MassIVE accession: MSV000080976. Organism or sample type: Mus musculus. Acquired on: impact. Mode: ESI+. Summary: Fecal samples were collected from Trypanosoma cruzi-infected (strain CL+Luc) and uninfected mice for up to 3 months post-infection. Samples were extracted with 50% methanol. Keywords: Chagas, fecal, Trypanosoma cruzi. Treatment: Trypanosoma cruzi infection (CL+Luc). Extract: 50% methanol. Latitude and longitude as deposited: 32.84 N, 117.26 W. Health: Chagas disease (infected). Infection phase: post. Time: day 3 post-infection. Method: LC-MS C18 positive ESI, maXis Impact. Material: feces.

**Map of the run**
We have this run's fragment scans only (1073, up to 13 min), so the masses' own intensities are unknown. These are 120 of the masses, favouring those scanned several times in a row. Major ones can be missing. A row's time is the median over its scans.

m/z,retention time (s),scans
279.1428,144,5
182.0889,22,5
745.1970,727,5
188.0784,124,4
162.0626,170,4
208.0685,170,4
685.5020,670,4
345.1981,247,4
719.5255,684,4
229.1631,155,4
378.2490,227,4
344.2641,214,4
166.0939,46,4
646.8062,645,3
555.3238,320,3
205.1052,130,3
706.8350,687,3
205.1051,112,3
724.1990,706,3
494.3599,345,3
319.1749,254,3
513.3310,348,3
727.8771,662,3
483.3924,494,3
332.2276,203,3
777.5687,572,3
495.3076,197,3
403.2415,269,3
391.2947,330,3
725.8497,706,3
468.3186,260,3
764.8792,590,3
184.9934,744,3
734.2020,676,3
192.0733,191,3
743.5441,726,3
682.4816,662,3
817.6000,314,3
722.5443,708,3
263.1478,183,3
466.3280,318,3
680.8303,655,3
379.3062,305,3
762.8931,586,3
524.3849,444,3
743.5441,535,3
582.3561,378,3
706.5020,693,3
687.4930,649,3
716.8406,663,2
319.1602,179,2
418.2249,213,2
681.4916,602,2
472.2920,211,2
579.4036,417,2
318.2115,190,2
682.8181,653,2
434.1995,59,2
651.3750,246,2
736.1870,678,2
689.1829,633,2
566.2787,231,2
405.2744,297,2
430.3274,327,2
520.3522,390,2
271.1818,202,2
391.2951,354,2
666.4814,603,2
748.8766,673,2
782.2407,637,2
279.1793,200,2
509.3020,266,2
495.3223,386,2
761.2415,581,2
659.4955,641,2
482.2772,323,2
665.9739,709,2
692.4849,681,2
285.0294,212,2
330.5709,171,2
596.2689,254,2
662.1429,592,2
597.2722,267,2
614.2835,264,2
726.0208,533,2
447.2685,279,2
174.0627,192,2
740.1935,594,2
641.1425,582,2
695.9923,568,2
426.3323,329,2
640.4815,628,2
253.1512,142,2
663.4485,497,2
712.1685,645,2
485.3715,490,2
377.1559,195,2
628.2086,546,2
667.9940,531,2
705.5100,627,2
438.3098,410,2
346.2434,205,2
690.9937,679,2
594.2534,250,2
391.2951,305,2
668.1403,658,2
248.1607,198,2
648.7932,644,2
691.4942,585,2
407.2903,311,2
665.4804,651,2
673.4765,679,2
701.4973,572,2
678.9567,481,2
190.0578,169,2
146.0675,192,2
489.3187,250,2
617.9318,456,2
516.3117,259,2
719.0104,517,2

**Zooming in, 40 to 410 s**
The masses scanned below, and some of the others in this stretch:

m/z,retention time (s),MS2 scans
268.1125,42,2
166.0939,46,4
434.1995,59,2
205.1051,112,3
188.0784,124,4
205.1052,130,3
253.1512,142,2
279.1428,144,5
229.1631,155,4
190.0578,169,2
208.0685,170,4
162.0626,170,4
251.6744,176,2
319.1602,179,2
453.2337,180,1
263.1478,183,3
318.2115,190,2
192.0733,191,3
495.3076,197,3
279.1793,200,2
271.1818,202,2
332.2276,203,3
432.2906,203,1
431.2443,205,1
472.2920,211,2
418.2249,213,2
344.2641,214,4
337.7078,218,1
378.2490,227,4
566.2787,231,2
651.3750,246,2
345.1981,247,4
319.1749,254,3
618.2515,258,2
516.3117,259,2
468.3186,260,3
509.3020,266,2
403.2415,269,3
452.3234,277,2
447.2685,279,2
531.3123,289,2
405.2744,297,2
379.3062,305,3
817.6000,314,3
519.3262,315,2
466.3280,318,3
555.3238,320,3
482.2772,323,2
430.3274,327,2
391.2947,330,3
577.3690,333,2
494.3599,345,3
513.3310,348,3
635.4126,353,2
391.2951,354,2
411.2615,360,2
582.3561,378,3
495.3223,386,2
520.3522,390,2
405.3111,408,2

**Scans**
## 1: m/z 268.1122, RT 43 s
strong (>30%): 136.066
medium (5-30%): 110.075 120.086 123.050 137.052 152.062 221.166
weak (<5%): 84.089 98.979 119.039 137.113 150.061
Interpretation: Formula candidates: C12H18N3O2S+ 0.27. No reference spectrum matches.

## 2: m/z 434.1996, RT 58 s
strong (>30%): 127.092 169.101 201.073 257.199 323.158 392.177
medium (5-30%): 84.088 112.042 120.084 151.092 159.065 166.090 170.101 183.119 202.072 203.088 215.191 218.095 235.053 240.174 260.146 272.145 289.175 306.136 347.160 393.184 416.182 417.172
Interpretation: Neutral losses: NH3 to 417.172, C6H10O5 to 272.145. No formula scored well. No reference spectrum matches.

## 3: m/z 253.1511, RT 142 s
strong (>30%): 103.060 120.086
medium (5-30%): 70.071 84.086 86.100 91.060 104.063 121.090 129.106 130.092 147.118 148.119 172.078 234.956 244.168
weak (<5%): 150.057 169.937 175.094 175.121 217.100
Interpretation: Tentative composition C11H22N2NaO3+. This ion alone may not settle the call.

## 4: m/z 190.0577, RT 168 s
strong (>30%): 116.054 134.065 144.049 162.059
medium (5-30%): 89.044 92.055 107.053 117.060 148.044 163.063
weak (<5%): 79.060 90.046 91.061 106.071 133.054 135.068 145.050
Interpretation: Reads as aluminium adduct ion (AlC10H11O2+).

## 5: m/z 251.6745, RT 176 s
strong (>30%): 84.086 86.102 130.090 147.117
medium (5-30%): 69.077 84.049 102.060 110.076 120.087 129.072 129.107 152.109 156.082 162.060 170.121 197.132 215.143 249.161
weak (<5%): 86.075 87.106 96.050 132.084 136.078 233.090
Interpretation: No formula scored well. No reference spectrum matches.

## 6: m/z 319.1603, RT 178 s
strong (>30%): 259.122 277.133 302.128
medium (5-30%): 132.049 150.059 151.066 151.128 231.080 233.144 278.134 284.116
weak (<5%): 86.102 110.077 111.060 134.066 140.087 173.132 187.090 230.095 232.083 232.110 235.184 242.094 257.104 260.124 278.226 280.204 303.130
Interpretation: Likely metal adduct ion.

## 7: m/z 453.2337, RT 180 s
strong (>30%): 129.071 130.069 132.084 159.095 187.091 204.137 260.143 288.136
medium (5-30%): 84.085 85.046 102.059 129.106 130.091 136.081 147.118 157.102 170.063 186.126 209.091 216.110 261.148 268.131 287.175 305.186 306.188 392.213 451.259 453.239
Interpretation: No formula scored well. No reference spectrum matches.

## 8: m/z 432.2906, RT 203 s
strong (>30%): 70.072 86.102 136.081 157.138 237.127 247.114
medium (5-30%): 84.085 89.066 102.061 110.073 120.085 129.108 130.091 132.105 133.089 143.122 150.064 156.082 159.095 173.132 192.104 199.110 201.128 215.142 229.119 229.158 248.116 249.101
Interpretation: No formula scored well. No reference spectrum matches.

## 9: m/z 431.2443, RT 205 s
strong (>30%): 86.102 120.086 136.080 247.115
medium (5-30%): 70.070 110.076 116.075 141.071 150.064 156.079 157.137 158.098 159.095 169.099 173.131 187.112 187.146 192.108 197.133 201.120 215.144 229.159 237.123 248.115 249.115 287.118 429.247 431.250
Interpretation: No formula scored well. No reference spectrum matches.

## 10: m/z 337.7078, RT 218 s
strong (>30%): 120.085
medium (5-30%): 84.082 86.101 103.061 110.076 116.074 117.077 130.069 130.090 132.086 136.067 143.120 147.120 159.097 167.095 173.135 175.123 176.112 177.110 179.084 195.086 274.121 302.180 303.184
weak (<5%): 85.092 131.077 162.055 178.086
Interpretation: No formula scored well. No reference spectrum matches.

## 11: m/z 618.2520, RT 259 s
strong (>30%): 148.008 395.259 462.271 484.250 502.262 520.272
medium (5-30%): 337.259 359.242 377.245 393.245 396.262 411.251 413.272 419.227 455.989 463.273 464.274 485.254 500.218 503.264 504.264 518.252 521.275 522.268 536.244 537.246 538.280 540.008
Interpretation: Tentative composition C26H46NNaO10PS+.
Annotated peaks:
  148.008 C4H6NO3S+
Chance of each structure for C26H46NO10PS [M+Na]+:
  0.16 CC(CCC(=O)NCCS(=O)(=O)O)C1CCC2C3C(O)CC4CC(OP(=O)(O)O)CCC4(C)C3CC(O)C12C
  0.84 something else

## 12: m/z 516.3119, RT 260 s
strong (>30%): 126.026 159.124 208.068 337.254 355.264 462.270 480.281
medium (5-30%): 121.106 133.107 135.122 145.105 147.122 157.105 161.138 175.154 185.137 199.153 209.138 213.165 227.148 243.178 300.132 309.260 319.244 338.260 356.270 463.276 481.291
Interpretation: Formula candidates: C25H46N3O6S+ 0.09. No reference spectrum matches.

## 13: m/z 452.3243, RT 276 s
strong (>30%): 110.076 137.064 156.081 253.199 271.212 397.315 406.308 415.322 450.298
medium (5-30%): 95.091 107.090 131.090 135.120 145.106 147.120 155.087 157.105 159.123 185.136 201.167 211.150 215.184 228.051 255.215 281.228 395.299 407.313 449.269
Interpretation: No formula scored well. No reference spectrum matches.

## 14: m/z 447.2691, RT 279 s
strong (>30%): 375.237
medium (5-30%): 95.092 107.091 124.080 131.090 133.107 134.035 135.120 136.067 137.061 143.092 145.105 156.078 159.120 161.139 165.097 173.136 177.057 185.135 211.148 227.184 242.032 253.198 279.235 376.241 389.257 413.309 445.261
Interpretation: Tentative composition C24H40NaO6+. This ion alone may not settle the call.

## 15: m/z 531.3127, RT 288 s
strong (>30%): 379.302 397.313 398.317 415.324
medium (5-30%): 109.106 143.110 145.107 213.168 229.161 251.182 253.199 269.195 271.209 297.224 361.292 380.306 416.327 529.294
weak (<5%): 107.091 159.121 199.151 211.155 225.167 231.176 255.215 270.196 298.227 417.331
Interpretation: Tentative composition C27H48O8P+. A better scan would help confirm this.

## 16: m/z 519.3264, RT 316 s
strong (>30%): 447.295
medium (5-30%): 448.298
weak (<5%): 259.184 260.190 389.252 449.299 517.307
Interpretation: Formula candidates: C30H48O5P+ 0.12. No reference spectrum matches.

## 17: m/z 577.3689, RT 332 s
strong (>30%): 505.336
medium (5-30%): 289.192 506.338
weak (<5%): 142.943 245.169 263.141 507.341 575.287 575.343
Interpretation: Formula candidates: C33H54O6P+ 0.32. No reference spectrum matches.

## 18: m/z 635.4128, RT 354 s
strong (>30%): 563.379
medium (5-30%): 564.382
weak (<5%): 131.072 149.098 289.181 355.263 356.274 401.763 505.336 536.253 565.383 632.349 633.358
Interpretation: Formula candidates: C36H60O7P+ 0.09. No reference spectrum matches.

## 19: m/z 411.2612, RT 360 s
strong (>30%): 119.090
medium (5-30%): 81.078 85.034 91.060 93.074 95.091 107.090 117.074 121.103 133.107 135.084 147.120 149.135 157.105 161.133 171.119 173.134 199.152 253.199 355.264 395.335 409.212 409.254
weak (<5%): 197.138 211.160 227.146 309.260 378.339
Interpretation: No formula scored well. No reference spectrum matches.

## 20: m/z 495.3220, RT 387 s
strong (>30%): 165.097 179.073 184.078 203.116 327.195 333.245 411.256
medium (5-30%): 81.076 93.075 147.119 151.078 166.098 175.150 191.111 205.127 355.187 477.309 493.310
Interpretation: Tentative composition C23H48N2O7P+. This ion alone may not settle the call.
Annotated peaks:
  184.078 C12H10NO+
  327.195 C14H32O6P+
  355.187 C15H32O7P+
  477.309 C23H46N2O6P+ (H2O lost)

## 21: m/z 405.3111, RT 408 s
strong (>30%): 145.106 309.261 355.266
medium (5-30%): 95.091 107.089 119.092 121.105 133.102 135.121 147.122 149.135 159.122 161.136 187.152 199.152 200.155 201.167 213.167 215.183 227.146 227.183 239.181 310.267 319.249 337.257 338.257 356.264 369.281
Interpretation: Tentative composition C27H42NaO+. This ion alone may not settle the call. Some main peaks are unassigned, so the spectrum may be mixed.

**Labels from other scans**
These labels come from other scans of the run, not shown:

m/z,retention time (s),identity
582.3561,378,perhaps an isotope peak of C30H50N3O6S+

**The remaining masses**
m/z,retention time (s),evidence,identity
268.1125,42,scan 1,unlabelled
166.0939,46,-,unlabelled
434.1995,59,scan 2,unlabelled
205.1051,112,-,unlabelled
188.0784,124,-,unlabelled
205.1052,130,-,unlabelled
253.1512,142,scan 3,tentatively C11H22N2NaO3+
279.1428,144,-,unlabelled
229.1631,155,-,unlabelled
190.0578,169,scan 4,probably an aluminium adduct ion
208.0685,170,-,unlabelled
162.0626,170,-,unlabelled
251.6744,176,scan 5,unlabelled
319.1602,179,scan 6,probably a metal adduct ion
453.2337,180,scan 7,unlabelled
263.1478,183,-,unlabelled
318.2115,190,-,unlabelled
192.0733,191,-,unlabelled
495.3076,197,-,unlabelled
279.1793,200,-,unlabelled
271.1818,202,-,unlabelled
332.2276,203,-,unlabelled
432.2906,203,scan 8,unlabelled
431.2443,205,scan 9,unlabelled
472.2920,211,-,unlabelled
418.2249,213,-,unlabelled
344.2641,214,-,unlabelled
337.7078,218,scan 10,unlabelled
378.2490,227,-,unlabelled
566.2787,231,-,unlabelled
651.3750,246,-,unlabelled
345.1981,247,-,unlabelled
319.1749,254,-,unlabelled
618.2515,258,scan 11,tentatively C26H46NNaO10PS+
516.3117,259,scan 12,unlabelled
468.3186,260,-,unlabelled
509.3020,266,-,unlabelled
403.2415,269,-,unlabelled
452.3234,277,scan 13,unlabelled
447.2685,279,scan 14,tentatively C24H40NaO6+
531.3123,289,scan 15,tentatively C27H48O8P+
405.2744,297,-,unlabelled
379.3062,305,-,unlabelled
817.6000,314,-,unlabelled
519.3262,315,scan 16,unlabelled
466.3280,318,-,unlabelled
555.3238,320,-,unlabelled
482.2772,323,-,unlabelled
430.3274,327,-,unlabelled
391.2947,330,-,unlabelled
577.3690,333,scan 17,unlabelled
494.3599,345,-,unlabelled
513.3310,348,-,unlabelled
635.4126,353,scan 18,unlabelled
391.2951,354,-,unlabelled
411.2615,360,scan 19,unlabelled
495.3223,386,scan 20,tentatively C23H48N2O7P+
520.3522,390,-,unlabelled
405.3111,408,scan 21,tentatively C27H42NaO+ (the spectrum may be mixed)